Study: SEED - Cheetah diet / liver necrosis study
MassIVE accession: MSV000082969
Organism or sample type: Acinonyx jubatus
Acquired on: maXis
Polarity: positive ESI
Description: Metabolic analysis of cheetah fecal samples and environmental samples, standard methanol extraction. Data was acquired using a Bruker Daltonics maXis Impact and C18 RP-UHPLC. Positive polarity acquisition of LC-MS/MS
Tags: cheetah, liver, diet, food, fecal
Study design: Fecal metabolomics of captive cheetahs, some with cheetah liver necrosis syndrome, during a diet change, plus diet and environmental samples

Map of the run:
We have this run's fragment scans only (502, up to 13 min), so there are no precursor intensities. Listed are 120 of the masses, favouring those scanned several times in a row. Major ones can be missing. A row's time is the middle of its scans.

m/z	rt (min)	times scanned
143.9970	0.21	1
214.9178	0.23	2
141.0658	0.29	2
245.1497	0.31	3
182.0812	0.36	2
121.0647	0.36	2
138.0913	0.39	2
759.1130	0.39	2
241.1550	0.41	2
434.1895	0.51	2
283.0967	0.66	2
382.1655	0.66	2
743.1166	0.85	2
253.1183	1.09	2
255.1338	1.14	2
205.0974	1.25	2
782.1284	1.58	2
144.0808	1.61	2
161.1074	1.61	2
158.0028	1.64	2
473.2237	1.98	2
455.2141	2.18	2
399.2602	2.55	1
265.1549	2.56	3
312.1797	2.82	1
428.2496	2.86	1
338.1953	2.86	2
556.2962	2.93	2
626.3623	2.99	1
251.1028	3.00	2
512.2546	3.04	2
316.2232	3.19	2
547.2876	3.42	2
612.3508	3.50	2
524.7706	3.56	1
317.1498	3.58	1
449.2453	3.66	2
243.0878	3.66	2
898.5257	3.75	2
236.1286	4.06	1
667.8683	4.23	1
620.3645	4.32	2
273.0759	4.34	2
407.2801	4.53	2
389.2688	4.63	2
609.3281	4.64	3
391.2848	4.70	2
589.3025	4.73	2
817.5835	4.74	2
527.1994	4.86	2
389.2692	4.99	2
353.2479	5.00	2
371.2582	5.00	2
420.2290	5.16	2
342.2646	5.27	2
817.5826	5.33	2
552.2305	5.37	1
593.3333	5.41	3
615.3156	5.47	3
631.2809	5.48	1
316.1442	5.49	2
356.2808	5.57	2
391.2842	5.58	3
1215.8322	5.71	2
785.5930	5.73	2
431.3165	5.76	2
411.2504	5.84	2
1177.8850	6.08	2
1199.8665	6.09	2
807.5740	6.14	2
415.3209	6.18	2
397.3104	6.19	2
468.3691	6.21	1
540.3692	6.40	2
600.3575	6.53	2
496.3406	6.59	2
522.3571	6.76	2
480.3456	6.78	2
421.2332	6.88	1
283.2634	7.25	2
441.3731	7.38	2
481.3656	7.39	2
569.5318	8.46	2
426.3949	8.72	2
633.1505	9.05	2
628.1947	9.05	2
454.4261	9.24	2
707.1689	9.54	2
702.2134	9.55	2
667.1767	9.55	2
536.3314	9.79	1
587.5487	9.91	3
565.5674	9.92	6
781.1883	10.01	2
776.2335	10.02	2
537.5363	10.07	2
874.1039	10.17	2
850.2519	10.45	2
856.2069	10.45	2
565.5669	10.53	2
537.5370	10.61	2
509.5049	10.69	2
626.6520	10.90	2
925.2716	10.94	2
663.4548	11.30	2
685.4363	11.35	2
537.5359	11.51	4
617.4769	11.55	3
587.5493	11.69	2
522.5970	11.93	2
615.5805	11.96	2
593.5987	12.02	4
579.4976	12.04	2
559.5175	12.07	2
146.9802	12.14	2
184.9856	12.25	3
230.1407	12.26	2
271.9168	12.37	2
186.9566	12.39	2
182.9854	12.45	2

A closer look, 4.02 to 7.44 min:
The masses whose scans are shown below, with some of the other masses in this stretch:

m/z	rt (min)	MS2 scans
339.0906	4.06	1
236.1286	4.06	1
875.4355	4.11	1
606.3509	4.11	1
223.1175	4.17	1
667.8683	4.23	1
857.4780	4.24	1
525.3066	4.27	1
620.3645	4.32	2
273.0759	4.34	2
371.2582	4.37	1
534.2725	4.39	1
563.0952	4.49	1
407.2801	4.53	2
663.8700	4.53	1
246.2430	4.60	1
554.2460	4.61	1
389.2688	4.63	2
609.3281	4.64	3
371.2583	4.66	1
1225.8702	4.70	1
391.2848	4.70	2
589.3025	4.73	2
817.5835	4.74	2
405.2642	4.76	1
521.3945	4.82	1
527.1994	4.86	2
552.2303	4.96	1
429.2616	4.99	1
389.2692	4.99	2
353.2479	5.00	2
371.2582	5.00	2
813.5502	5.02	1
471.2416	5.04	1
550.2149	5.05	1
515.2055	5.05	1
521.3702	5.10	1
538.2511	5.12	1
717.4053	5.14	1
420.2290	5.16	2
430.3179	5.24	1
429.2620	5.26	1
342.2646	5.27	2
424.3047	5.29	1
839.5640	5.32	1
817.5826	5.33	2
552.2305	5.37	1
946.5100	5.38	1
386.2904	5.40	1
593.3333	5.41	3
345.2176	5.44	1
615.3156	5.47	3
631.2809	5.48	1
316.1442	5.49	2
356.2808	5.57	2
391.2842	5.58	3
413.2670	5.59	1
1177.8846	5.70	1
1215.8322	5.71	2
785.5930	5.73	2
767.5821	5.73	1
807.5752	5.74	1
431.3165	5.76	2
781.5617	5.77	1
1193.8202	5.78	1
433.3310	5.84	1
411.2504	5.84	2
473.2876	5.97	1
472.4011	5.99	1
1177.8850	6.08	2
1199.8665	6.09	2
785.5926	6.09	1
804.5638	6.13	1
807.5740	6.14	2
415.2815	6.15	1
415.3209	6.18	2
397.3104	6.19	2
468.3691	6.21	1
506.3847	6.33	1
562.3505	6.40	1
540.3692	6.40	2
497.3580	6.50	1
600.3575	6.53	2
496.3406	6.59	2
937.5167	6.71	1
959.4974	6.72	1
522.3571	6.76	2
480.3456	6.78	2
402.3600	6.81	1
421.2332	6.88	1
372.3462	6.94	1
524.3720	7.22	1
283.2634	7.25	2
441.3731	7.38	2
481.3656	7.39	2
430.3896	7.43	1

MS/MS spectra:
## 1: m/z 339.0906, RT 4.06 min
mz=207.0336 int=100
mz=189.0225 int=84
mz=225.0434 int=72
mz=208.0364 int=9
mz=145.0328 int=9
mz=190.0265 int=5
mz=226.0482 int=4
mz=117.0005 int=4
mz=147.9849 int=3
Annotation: Likely siloxane background ion. Confidence 0.95.

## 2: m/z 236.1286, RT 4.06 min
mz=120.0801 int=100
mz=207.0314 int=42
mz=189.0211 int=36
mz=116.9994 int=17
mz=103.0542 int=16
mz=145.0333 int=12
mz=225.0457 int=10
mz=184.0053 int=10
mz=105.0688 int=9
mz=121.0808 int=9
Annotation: Ion formula probably C13H18NO3+. The call may need more than this one scan. Some main peaks are unassigned, so the spectrum may be mixed.

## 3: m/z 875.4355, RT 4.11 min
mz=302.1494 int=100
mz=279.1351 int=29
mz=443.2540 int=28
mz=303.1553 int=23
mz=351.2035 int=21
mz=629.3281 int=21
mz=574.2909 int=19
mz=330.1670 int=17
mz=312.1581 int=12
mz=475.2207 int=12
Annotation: Ion formula probably C41H63N8O11S+. Confidence 0.53.

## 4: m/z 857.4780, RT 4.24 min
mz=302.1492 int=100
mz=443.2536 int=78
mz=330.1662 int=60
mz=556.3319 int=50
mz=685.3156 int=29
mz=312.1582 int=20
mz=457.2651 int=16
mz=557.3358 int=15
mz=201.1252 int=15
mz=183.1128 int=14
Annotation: Ion formula probably C42H65N8O11+. Confidence 0.65.
Peak assignments:
- 183.1128 C9H15N2O2+
- 201.1252 C12H15N3+•
- 302.1492 C16H20N3O3+
- 443.2536 C25H35N2O5+

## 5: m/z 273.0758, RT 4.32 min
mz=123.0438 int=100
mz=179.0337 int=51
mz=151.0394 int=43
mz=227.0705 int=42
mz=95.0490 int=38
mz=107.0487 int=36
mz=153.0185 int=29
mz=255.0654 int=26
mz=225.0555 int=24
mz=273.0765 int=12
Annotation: [M+H]+ of C15H12O5; best candidate, uncertain: BIDD:ER0071, O=C1c2c(O)cc(O)cc2OCC1c1ccc(O)cc1. Confidence 0.51. Likely class: Isoflavonoids.
Candidates for C15H12O5 [M+H]+, with the chance of each:
- BIDD:ER0071, O=C1c2c(O)cc(O)cc2OCC1c1ccc(O)cc1 51%
- 6-Hydroxydihydrodaidzein, O=C1c2cc(O)c(O)cc2OCC1c1ccc(O)cc1 18%
- 8-Hydroxydihydrodaidzein, O=C1c2ccc(O)c(O)c2OCC1c1ccc(O)cc1 5%
- 7,8-dihydroxy-3-(4-hydroxyphenyl)-3,4-dihydrochromen-2-one, O=C1Oc2c(ccc(O)c2O)CC1c1ccc(O)cc1 4%
- something else 22%
Peak assignments:
- 95.0490 C6H7O+ (C9H6O4 lost)
- 107.0487 C7H7O+ (C8H6O4 lost)
- 123.0438 C7H7O2+ (C8H6O3 lost)
- 151.0394 C8H7O3+ (C7H6O2 lost)
- 153.0185 C7H5O4+ (C8H8O lost)
- 179.0337 C9H7O4+ (C6H6O lost)
- 225.0555 C14H9O3+ (CH4O2 lost)
- 227.0705 C14H11O3+ (CH2O2 lost)
- 255.0654 C15H11O4+ (H2O lost)
- 273.0765 C15H13O5+ (precursor)

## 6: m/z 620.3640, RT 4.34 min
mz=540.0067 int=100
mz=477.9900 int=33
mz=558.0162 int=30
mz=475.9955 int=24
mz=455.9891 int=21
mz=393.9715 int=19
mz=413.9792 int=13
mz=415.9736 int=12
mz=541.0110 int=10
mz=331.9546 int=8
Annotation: Ion formula probably C31H50N5O8+. This scan alone may not settle the call. Some main peaks are unassigned, so the spectrum may be mixed.

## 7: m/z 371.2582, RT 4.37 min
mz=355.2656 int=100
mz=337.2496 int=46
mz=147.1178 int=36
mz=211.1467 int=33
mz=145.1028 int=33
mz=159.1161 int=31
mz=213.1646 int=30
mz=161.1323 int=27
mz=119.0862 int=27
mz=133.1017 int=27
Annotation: Ion formula C24H35O3+; adduct and structure open. This scan alone may not settle the call.

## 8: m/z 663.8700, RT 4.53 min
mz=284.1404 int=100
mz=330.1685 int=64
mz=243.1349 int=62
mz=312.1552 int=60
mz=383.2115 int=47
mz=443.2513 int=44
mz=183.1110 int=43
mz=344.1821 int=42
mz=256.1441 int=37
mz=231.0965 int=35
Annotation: Formula: undetermined. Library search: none.

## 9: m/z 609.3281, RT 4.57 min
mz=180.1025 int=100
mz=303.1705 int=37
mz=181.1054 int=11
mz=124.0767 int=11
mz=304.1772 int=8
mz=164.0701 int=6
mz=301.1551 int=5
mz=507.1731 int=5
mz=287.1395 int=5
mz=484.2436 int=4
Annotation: C33H45N4O7+; most likely C33H44N4O7 as [M+H]+. No structure assigned. Confidence 0.86. Likely class: Tetrapyrroles and derivatives.
Peak assignments:
- 124.0767 C7H10NO+
- 164.0701 C9H10NO2+
- 180.1025 C10H14NO2+
- 287.1395 C16H19N2O3+
- 301.1551 C17H21N2O3+
- 303.1705 C17H23N2O3+
- 484.2436 C26H34N3O6+ (C7H11NO lost)

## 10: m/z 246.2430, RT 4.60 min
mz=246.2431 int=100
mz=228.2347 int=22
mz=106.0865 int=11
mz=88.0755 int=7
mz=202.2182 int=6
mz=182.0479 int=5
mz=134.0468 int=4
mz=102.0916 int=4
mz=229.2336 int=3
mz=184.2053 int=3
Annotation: Ion formula C14H32NO2+; adduct and structure open. This scan alone may not settle the call.

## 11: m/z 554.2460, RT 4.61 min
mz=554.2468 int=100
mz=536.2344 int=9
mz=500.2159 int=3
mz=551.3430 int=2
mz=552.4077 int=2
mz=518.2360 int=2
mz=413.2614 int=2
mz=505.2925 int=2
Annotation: Neutral losses: H2O to 536.2344, 3 H2O to 500.2159. Formula: undetermined. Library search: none.

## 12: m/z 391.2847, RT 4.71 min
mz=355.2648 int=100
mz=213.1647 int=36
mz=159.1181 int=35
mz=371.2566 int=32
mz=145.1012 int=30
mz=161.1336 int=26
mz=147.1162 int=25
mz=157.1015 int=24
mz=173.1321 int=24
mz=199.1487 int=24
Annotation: C24H39O4+; most likely C24H38O4 as [M+H]+. No structure assigned. Confidence 0.77. Likely class: Steroids and steroid derivatives.
Candidates, with the chance of each:
- CC(CCC(=O)O)C1CCC2C3CC(=O)C4CC(O)CCC4(C)C3CCC12C as [M+H]+ 16%
- 3beta,7beta-Dihydroxychol-5-en-24-oic Acid, CC(CCC(=O)O)C1CCC2C3C(O)C=C4CC(O)CCC4(C)C3CCC12C as [M+H]+ 6%
- Muricholic acid, CC(CCC(=O)O)C1CCC2C3C(O)C(O)C4CC(O)CCC4(C)C3CCC12C as [M+H-H2O]+ 4%
- 12alpha-hydroxy-3-oxo-5beta-cholan-24-oate, CC(CCC(=O)O)C1CCC2C3CCC4CC(=O)CCC4(C)C3CC(O)C12C as [M+H]+ 4%
- something else 70%
Peak assignments:
- 145.1012 C11H13+
- 147.1162 C11H15+
- 157.1015 C12H13+
- 173.1321 C13H17+
- 199.1487 C15H19+ (C9H20O4 lost)
- 213.1647 C16H21+ (C8H18O4 lost)
- 355.2648 C24H35O2+ (2 H2O lost)

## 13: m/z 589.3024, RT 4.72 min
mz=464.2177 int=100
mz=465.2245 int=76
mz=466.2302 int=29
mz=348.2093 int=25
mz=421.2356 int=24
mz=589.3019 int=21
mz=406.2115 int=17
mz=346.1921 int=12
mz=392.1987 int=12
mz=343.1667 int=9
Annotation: C33H41N4O6+; most likely C33H40N4O6 as [M+H]+. No structure assigned. Confidence 0.87. Likely class: Tetrapyrroles and derivatives.
Candidates for C33H40N4O6 [M+H]+, with the chance of each:
- CC=C1C(=CC2=NC(=Cc3[nH]c(CC4NC(=O)C(CC)=C4C)c(C)c3CCC(=O)O)C(CCC(=O)O)=C2C)NC(=O)C1C (in silico) 13%
- something else 87%
Peak assignments:
- 343.1667 C19H23N2O4+
- 346.1921 C22H24N3O+
- 348.2093 C24H28O2+•
- 406.2115 C24H28N3O3+ (C9H13NO3 lost)
- 421.2356 C25H31N3O3+•
- 464.2177 C26H30N3O5+ (C7H11NO lost)
- 465.2245 C26H31N3O5+•
- 589.3019 C33H41N4O6+ (precursor)

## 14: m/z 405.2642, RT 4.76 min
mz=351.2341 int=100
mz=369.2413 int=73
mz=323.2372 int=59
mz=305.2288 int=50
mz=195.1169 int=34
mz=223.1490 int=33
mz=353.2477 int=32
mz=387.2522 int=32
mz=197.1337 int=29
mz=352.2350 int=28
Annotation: C24H37O5+; most likely C24H36O5 as [M+H]+. No structure assigned. Confidence 0.86. Likely class: Steroids and steroid derivatives. This scan alone may not settle the call.
Peak assignments:
- 195.1169 C15H15+
- 323.2372 C23H31O+
- 369.2413 C24H33O3+ (2 H2O lost)
- 387.2522 C24H35O4+ (H2O lost)

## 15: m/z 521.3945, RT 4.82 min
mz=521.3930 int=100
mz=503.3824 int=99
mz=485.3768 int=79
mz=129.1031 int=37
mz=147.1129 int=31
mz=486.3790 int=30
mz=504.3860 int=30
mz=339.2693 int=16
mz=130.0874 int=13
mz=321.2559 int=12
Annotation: Ion formula probably C30H53N2O5+. The call may need more than this one scan.

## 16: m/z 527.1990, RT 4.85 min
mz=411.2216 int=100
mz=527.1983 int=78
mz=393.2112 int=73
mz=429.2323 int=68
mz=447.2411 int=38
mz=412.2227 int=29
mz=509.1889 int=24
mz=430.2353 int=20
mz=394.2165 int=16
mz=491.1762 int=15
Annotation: Neutral losses: H2O to 509.1889, 2 H2O to 491.1762, SO3 to 447.2411. Candidate ion formulas, none certain: C23H35N4O6S2+, score 0.15. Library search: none.

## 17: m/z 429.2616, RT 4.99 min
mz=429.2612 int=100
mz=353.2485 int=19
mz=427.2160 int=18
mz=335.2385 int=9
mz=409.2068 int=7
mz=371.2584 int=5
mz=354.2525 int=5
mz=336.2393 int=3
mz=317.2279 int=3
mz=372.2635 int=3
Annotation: [M+Na]+ of C24H38O5; best candidate, uncertain: 7-Ketodeoxycholic acid, CC(CCC(=O)O)C1CCC2C3C(=O)CC4CC(O)CCC4(C)C3CC(O)C12C.

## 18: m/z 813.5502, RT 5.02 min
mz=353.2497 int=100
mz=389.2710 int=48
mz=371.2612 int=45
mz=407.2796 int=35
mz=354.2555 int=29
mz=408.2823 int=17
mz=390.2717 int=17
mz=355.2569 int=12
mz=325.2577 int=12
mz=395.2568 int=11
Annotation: Elutes with scan 17, and the two masses fit one molecule, C24H38O5, as [M+Na]+ there and [2M+H]+ here. So this ion is probably C48H77O10+.

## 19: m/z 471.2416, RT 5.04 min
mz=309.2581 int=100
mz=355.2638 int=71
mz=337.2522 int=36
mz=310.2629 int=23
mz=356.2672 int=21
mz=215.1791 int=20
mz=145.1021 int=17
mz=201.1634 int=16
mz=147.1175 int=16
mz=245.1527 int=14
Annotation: C24H39O7S+; most likely C24H38O7S as [M+H]+. No structure assigned. Confidence 0.84. Likely class: Steroids and steroid derivatives.
Candidates for C24H38O7S [M+H]+, with the chance of each:
- CC(CCC(=O)O)C1CCC2C3CCC4CC(OS(=O)(=O)O)CCC4(C)C3CC(=O)C12C (in silico) 13%
- something else 87%
Peak assignments:
- 145.1021 C11H13+
- 147.1175 C11H15+
- 201.1634 C15H21+
- 215.1791 C16H23+
- 245.1527 C16H21O2+
- 309.2581 C23H33+

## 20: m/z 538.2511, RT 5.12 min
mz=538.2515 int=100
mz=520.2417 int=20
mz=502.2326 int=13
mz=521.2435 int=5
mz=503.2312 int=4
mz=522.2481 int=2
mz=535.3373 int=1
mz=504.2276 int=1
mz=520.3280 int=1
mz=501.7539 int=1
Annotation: Ion formula probably C30H34F2N3O4+. This scan alone may not settle the call.

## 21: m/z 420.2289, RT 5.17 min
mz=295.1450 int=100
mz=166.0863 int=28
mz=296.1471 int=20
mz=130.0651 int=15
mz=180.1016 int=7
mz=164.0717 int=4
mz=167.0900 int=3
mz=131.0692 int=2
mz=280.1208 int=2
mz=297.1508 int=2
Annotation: Ion formula probably C25H30N3O3+. Confidence 0.61.
Peak assignments:
- 130.0651 C9H8N+
- 166.0863 C9H12NO2+
- 180.1016 C10H14NO2+
- 295.1450 C18H19N2O2+ (C7H11NO lost)

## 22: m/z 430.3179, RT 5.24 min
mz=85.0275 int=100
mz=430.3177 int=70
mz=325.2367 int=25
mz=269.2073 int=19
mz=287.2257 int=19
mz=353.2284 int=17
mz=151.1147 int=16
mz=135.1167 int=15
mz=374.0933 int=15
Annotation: Ion formula probably C23H44NO6+. This scan alone may not settle the call. Confidence 0.70.
Peak assignments:
- 85.0275 C4H5O2+
- 135.1167 C10H15+
- 325.2367 C19H33O4+ (C4H11NO2 lost)
- 430.3177 C23H44NO6+ (precursor)

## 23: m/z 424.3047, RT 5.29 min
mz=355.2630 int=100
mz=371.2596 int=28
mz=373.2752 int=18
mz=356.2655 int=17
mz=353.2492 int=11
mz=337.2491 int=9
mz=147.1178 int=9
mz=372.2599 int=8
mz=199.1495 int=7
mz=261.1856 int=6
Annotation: Ion formula probably C24H42NO5+. This scan alone may not settle the call.

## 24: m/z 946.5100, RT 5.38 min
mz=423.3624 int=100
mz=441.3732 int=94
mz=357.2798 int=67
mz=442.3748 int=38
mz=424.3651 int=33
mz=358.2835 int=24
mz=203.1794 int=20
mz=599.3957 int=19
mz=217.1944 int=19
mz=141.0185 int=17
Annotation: Small ions: 141.0185 C6H5O4+. Formula: undetermined. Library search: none.

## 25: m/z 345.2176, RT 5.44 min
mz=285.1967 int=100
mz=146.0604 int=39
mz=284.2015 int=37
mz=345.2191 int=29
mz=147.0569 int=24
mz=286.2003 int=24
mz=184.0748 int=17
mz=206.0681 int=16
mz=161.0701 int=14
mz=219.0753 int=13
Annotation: C20H29N2O3+; most likely C20H28N2O3 as [M+H]+. No structure assigned. Confidence 0.85.
Peak assignments:
- 146.0604 C9H8NO+ (C11H21NO2 lost)
- 161.0701 C9H9N2O+ (C11H20O2 lost)
- 184.0748 C12H10NO+ (C8H19NO2 lost)
- 206.0681 C10H10N2O3+•
- 284.2015 C19H26NO+ (CH3NO2 lost)
- 285.1967 C18H25N2O+ (C2H4O2 lost)
- 345.2191 C20H29N2O3+ (precursor)

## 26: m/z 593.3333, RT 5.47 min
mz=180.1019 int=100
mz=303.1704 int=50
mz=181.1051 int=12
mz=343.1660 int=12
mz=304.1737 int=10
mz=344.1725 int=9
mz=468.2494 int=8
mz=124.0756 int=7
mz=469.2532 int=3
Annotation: [M+H]+ of C33H44N4O6; best candidate, uncertain: Urobilinogen, CCC1=C(C)C(Cc2[nH]c(Cc3[nH]c(CC4NC(=O)C(C)=C4CC)c(C)c3CCC(=O)O)c(CCC(=O)O)c2C)NC1=O. Confidence 0.65. Likely class: Tetrapyrroles and derivatives.
Candidates for C33H44N4O6 [M+H]+, with the chance of each:
- Urobilinogen, CCC1=C(C)C(Cc2[nH]c(Cc3[nH]c(CC4NC(=O)C(C)=C4CC)c(C)c3CCC(=O)O)c(CCC(=O)O)c2C)NC1=O 65%
- CCC1=C(C)C(Cc2[nH]c(Cc3[nH]c(CC4NC(=O)C(CC)=C4C)c(C)c3CCC(=O)O)c(CCC(=O)O)c2C)NC1=O 6%
- something else 29%
Peak assignments:
- 124.0756 C7H10NO+
- 180.1019 C10H14NO2+
- 303.1704 C17H23N2O3+
- 343.1660 C19H23N2O4+
- 468.2494 C26H34N3O5+ (C7H11NO lost)

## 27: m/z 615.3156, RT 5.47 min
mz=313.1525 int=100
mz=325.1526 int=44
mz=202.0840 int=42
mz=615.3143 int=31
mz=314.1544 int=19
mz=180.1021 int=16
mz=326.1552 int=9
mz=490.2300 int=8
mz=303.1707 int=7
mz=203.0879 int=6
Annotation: Comes out with scan 26, and together they fit one molecule, C33H44N4O6, as [M+H]+ there and [M+Na]+ here. [M+Na]+ of C33H44N4O6; best candidate, uncertain: Urobilinogen, CCC1=C(C)C(Cc2[nH]c(Cc3[nH]c(CC4NC(=O)C(C)=C4CC)c(C)c3CCC(=O)O)c(CCC(=O)O)c2C)NC1=O. Confidence 0.55. Likely class: Tetrapyrroles and derivatives.
Candidates for C33H44N4O6 [M+Na]+, with the chance of each:
- Urobilinogen, CCC1=C(C)C(Cc2[nH]c(Cc3[nH]c(CC4NC(=O)C(C)=C4CC)c(C)c3CCC(=O)O)c(CCC(=O)O)c2C)NC1=O 55%
- CCC1=C(C)C(Cc2[nH]c(Cc3[nH]c(CC4NC(=O)C(CC)=C4C)c(C)c3CCC(=O)O)c(CCC(=O)O)c2C)NC1=O 16%
- something else 29%
Peak assignments:
- 180.1021 C10H14NO2+
- 202.0840 C10H13NNaO2+
- 303.1707 C17H23N2O3+
- 313.1525 C16H22N2NaO3+
- 325.1526 C17H22N2NaO3+
- 490.2300 C26H33N3NaO5+ (C7H11NO lost)
- 615.3143 C33H44N4NaO6+ (precursor)

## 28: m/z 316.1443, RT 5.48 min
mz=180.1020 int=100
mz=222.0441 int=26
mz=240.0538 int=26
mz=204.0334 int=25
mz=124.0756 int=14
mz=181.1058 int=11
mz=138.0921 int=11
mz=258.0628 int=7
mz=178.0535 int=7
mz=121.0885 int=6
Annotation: Probably not a sample metabolite as such: calcium adduct ion, CaC13H26NO5+. Confidence 0.51.

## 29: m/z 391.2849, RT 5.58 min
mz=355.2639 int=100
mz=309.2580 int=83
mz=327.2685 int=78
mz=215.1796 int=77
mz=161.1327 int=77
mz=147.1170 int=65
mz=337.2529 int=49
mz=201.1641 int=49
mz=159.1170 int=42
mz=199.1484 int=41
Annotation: [M+H]+, C24H38O4, C1C(O)CCC2(C)C1CCC1C2CC(=O)C2(C)C(C(C)CCC(=O)O)CCC12, 12-Ketolithocholic acid [level 2]. Compound class: Steroids and steroid derivatives.
Peak assignments:
- 147.1170 C11H15+
- 159.1170 C12H15+
- 161.1327 C12H17+
- 199.1484 C15H19+ (C9H20O4 lost)
- 201.1641 C15H21+ (C9H18O4 lost)
- 215.1796 C16H23+ (C8H16O4 lost)
- 309.2580 C23H33+
- 327.2685 C23H35O+ (CH2O2 + H2O lost)
- 337.2529 C24H33O+ (3 H2O lost)
- 355.2639 C24H35O2+ (2 H2O lost)

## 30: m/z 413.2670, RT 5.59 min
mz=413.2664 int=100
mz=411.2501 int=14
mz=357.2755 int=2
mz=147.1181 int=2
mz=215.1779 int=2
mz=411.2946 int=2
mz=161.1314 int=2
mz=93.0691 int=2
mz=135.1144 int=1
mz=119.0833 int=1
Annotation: Comes out with scan 29, and the two masses fit one molecule, C24H38O4, as [M+H]+ there and [M+Na]+ here. The ion is then C24H38NaO4+.

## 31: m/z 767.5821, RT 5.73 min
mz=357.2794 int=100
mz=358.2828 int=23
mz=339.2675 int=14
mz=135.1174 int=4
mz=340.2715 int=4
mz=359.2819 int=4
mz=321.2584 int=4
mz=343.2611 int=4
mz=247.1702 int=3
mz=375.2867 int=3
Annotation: C48H79O7+; most likely C48H78O7 as [M+H]+. No structure assigned. Confidence 0.90. Likely class: Steroids and steroid derivatives.
Candidates for C48H78O7 [M+H]+, with the chance of each:
- CC(CCC(=O)OC1CCC2(C)C(C1)CC(O)C1C2CCC2(C)C(C(C)CCC(=O)O)CCC12)C1CCC2C3C(O)CC4CC(O)CCC4(C)C3CCC12C 12%
- CC(CCC(=O)OC1CCC2(C)C(CCC3C2CC(O)C2(C)C(C(C)CCC(=O)O)CCC32)C1)C1CCC2C3CCC4CC(O)CCC4(C)C3CC(O)C12C 8%
- CC(CCC(=O)O)C1CCC2C3C(O)CC4CC(OC(=O)CCC(C)C5CCC6C7CCC8CC(O)CCC8(C)C7CC(O)C56C)CCC4(C)C3CCC12C 3%
- CC(CCC(=O)OC1CCC2(C)C(C1)CC(O)C1C2CCC2(C)C(C(C)CCC(=O)O)CCC12)C1CCC2C3CC(O)C4CC(O)CCC4(C)C3CCC12C 3%
- CC(CCC(=O)OC1CC2CC(O)CCC2(C)C2CCC3(C)C(C(C)CCC(=O)O)CCC3C12)C1CCC2C3C(O)CC4CC(O)CCC4(C)C3CCC12C 3%
- something else 71%
Peak assignments:
- 135.1174 C10H15+
- 339.2675 C24H35O+
- 357.2794 C24H37O2+

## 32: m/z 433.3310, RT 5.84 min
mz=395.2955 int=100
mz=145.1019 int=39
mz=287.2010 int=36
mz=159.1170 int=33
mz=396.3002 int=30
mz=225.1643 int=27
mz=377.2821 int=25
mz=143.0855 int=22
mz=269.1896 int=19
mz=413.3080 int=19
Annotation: Ion formula C27H45O4+; adduct and structure open. Confidence 1.00. Likely class: Steroids and steroid derivatives.
Peak assignments:
- 143.0855 C11H11+
- 145.1019 C11H13+
- 159.1170 C12H15+
- 225.1643 C17H21+
- 287.2010 C19H27O2+ (C8H18O2 lost)

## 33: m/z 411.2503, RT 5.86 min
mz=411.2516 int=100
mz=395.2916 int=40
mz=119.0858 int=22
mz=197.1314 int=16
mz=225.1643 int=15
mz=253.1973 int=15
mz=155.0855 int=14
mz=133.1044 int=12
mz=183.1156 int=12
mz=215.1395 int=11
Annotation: Ion formula C24H36NaO4+; adduct and structure open. This scan alone may not settle the call.

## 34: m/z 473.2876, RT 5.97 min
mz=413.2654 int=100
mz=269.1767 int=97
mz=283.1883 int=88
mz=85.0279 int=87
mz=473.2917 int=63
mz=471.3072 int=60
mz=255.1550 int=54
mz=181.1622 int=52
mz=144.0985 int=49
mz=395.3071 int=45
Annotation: Ion formula probably C26H42NaO6+.

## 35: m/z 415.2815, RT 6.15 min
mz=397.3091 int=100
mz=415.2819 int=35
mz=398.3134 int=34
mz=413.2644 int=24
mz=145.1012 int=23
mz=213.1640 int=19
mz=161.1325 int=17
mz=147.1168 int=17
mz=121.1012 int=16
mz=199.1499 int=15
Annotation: Ion formula C24H40NaO4+; adduct and structure open. Possibly formed in the source.

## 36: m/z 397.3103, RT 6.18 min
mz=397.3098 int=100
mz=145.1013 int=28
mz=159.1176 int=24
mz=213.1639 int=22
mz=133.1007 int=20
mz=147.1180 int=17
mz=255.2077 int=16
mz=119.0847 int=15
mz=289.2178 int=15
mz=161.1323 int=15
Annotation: C27H41O2+; most likely C27H44O4 as [M+H-2H2O]+. No structure assigned. Confidence 0.77. Likely class: Steroids and steroid derivatives.
Peak assignments:
- 119.0847 C9H11+
- 133.1007 C10H13+
- 145.1013 C11H13+
- 159.1176 C12H15+
- 161.1323 C12H17+
- 213.1639 C16H21+ (C11H20O2 lost)
- 397.3098 C27H41O2+ (precursor)

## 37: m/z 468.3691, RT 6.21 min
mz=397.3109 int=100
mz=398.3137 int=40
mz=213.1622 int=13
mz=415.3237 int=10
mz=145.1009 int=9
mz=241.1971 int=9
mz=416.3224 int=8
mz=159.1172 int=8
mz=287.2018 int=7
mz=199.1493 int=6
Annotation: Likely trihydroxycholestanoic acid, CC(CCCC(C)C1CCC2C3C(O)CC4CC(O)CCC4(C)C3CC(O)C12C)C(=O)O or a close isomer (C27H46O5, [M+NH4]+). Confidence 0.76. Likely class: Steroids and steroid derivatives. This scan alone may not settle the call.
Candidates for C27H46O5 [M+NH4]+, with the chance of each:
- trihydroxycholestanoic acid, CC(CCCC(C)C1CCC2C3C(O)CC4CC(O)CCC4(C)C3CC(O)C12C)C(=O)O 10%
- CCCC1C(O)C2C(CC(O)C3(C)C(C(C)CCC(=O)O)CCC23)C2(C)CCC(O)CC12 6%
- 1beta,3alpha,7alpha-trihydroxy-5beta-cholestan-26-oic acid, CC(CCCC(C)C1CCC2C3C(O)CC4CC(O)CC(O)C4(C)C3CCC12C)C(=O)O 5%
- CC(CCCC(C)C1CC(O)C2C3C(O)CC4CC(O)CCC4(C)C3CCC12C)C(=O)O 4%
- something else 75%
Peak assignments:
- 145.1009 C11H13+
- 159.1172 C12H15+
- 397.3109 C27H41O2+

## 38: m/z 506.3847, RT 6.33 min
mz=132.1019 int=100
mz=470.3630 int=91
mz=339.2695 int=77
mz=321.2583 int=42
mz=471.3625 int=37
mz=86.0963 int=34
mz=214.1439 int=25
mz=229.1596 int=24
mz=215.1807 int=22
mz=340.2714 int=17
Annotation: Likely leucinodeoxycholic acid, CC(C)CC(NC(=O)CCC(C)C1CCC2C3CCC4CC(O)CCC4(C)C3CC(O)C12C)C(=O)O or a close isomer (C30H51NO5, [M+H]+). Confidence 0.75. Likely class: Steroids and steroid derivatives.
Peak assignments:
- 86.0963 C5H12N+
- 132.1019 C6H14NO2+
- 214.1439 C11H20NO3+
- 229.1596 C16H21O+
- 470.3630 C30H48NO3+ (2 H2O lost)

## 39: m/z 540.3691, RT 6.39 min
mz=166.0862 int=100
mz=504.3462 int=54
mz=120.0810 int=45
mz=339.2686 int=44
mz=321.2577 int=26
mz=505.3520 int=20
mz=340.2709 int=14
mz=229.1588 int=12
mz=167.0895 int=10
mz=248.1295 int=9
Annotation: Putatively Phe-DCA (C33H49NO5, [M+H]+): CC(CCC(=O)NC(Cc1ccccc1)C(=O)O)C1CCC2C3CCC4CC(O)CCC4(C)C3CC(O)C12C The spectrum does not separate it from Phenylalanine conjugated chenodeoxycholic acid (CC(CCC(=O)NC(Cc1ccccc1)C(=O)O)C1CCC2C3C(O)CC4CC(O)CCC4(C)C3CCC12C).
Peak assignments:
- 120.0810 C8H10N+
- 166.0862 C9H12NO2+
- 229.1588 C16H21O+
- 321.2577 C24H33+
- 339.2686 C24H35O+
- 504.3462 C33H46NO3+ (2 H2O lost)

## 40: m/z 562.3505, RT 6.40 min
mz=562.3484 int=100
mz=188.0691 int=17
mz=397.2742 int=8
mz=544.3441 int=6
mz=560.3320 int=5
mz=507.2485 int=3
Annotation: Comes out with scan 39, and the two masses fit one molecule, C33H49NO5, as [M+H]+ there and [M+Na]+ here. Likely Phe-DCA, CC(CCC(=O)NC(Cc1ccccc1)C(=O)O)C1CCC2C3CCC4CC(O)CCC4(C)C3CC(O)C12C or a close isomer (C33H49NO5, [M+Na]+). Confidence 0.87. Likely class: Steroids and steroid derivatives.
Candidates for C33H49NO5 [M+Na]+, with the chance of each:
- Phe-DCA, CC(CCC(=O)NC(Cc1ccccc1)C(=O)O)C1CCC2C3CCC4CC(O)CCC4(C)C3CC(O)C12C 14%
- CC(CCC(=O)NC(Cc1ccccc1)C(=O)O)C1CCC2C3C(O)CC4CCCCC4(C)C3CC(O)C12C (in silico) 3%
- something else 83%
Peak assignments:
- 188.0691 C9H11NNaO2+
- 397.2742 C26H37O3+ (C7H12NNaO2 lost)
- 562.3484 C33H49NNaO5+ (precursor)

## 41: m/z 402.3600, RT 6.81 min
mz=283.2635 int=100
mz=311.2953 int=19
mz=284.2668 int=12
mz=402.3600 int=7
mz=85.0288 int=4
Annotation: Ion formula probably C23H48NO4+. This scan alone may not settle the call. Confidence 0.78.
Peak assignments:
- 283.2635 C18H35O2+ (C5H13NO2 lost)
- 311.2953 C20H39O2+ (C3H9NO2 lost)
- 402.3600 C23H48NO4+ (precursor)

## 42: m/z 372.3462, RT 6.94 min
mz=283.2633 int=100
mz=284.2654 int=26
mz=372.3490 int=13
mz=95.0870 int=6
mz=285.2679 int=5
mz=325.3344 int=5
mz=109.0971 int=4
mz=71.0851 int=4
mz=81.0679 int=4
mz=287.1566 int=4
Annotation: Likely 2-hexadecanoyloxyethyl-(2-hydroxyethyl)-dimethylazanium, CCCCCCCCCCCCCCCC(=O)OCC[N+](C)(C)CCO or a close isomer (C22H46NO3, [M]+). Confidence 0.71.
Peak assignments:
- 71.0851 C5H11+
- 283.2633 C18H35O2+ (C4H11NO lost)
- 372.3490 C22H46NO3+ (precursor)

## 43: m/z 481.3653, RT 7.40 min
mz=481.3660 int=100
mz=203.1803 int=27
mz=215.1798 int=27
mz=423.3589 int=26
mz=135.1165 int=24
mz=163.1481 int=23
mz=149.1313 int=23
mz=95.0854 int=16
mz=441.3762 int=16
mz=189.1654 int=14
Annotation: C30H50NaO3+; most likely C30H50O3 as [M+Na]+. No structure assigned. Confidence 0.85.
Peak assignments:
- 95.0854 C7H11+
- 135.1165 C10H15+
- 163.1481 C12H19+
- 203.1803 C15H23+
- 215.1798 C16H23+
- 423.3589 C28H48NaO+ (C2H2O2 lost)
- 481.3660 C30H50NaO3+ (precursor)

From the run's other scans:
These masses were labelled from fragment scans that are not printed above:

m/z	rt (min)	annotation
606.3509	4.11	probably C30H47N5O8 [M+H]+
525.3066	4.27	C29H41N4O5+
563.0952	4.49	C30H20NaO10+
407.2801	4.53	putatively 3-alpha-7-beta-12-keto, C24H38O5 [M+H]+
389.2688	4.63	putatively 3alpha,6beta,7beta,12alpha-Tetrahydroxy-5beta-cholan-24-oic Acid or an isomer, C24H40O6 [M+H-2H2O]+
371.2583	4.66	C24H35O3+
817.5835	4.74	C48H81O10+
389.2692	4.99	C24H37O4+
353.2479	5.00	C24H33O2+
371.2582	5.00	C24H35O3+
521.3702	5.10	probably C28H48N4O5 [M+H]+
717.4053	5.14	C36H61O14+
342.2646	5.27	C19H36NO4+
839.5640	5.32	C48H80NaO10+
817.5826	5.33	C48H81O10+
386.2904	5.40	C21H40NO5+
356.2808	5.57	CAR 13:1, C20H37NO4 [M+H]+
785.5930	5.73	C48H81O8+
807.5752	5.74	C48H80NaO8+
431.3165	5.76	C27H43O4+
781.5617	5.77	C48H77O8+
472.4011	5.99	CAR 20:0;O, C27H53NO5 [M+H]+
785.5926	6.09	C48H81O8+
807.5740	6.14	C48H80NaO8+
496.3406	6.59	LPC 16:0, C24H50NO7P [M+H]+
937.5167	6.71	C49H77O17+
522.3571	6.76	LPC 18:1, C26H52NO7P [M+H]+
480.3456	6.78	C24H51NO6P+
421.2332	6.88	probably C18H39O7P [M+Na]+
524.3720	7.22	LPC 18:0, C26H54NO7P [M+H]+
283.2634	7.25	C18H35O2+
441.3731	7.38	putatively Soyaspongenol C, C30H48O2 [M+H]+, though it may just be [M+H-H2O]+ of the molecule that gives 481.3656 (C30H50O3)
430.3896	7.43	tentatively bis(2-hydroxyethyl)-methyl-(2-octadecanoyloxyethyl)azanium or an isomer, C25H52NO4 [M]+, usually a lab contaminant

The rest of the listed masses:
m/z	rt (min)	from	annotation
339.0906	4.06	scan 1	probably a siloxane background ion
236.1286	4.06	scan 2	tentatively C13H18NO3+ (the spectrum may be mixed)
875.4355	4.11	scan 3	tentatively C41H63N8O11S+
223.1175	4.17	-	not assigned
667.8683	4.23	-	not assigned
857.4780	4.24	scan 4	tentatively C42H65N8O11+
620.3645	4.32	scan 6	tentatively C31H50N5O8+ (the spectrum may be mixed)
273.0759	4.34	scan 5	tentatively BIDD:ER0071, C15H12O5 [M+H]+
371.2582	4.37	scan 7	probably C24H35O3+
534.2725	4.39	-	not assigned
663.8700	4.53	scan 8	not assigned
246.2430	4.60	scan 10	probably C14H32NO2+
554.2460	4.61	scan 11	not assigned
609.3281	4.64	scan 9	probably C33H44N4O7 [M+H]+
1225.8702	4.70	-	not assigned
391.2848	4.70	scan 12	probably C24H38O4 [M+H]+
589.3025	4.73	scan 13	probably C33H40N4O6 [M+H]+
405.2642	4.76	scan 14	probably C24H36O5 [M+H]+
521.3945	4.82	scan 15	tentatively C30H53N2O5+
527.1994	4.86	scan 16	not assigned
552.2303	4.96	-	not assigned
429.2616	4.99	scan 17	tentatively 7-Ketodeoxycholic acid, C24H38O5 [M+Na]+
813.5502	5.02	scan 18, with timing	probably [2M+H]+ of the molecule that gives 429.2616 (tentatively 7-Ketodeoxycholic acid)
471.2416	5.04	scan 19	probably C24H38O7S [M+H]+
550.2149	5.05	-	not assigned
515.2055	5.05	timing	probably [M+2Na-H]+ of the molecule that gives 471.2416 (C24H38O7S)
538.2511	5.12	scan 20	tentatively C30H34F2N3O4+
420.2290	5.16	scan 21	tentatively C25H30N3O3+
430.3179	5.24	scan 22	tentatively C23H44NO6+
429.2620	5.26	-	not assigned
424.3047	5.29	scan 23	tentatively C24H42NO5+
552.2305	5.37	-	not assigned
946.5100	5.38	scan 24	not assigned
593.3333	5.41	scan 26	tentatively Urobilinogen, C33H44N4O6 [M+H]+
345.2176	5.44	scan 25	probably C20H28N2O3 [M+H]+
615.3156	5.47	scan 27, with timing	probably [M+Na]+ of the molecule that gives 593.3333 (tentatively Urobilinogen)
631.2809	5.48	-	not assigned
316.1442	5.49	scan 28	probably a calcium adduct ion
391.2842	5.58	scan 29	putatively 12-Ketolithocholic acid, C24H38O4 [M+H]+
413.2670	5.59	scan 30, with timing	probably [M+Na]+ of the molecule that gives 391.2842 (putatively 12-Ketolithocholic acid)
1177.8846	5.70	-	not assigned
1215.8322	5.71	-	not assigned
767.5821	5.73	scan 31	probably C48H78O7 [M+H]+
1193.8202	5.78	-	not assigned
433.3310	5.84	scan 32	C27H45O4+
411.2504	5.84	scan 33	probably C24H36NaO4+
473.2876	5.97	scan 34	tentatively C26H42NaO6+
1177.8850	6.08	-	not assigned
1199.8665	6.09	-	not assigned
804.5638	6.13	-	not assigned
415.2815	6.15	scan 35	probably C24H40NaO4+
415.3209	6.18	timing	probably [M+H-2H2O]+ of the molecule that gives 468.3691 (likely trihydroxycholestanoic acid or an isomer)
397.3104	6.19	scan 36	probably C27H44O4 [M+H-2H2O]+
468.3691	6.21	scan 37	likely trihydroxycholestanoic acid or an isomer, C27H46O5 [M+NH4]+
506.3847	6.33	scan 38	likely leucinodeoxycholic acid or an isomer, C30H51NO5 [M+H]+
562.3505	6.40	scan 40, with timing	probably [M+Na]+ of the molecule that gives 540.3692 (putatively Phe-DCA or an isomer)
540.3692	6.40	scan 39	putatively Phe-DCA or an isomer, C33H49NO5 [M+H]+
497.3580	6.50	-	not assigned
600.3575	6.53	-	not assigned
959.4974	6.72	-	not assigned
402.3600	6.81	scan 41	tentatively C23H48NO4+
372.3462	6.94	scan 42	likely 2-hexadecanoyloxyethyl-(2-hydroxyethyl)-dimethylazanium or an isomer, C22H46NO3 [M]+
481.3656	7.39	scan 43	probably C30H50O3 [M+Na]+

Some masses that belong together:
- At 4.99 min, 2 masses probably come from one molecule, tentatively 7-Ketodeoxycholic acid (C24H38O5): 429.2616 [M+Na]+ and 813.5502 [2M+H]+.
- At 5.04 min, 2 masses probably come from one molecule, C24H38O7S: 471.2416 [M+H]+ and 515.2055 [M+2Na-H]+.
- At 5.41 min, 2 masses probably come from one molecule, tentatively Urobilinogen (C33H44N4O6): 593.3333 [M+H]+ and 615.3156 [M+Na]+.
- At 5.58 min, 2 masses probably come from one molecule, putatively 12-Ketolithocholic acid (C24H38O4): 391.2842 [M+H]+ and 413.2670 [M+Na]+.
- At 6.21 min, 2 masses probably come from one molecule, likely trihydroxycholestanoic acid or an isomer (C27H46O5): 468.3691 [M+NH4]+ and 415.3209 [M+H-2H2O]+.
- At 6.40 min, 2 masses probably come from one molecule, putatively Phe-DCA or an isomer (C33H49NO5): 540.3692 [M+H]+ and 562.3505 [M+Na]+.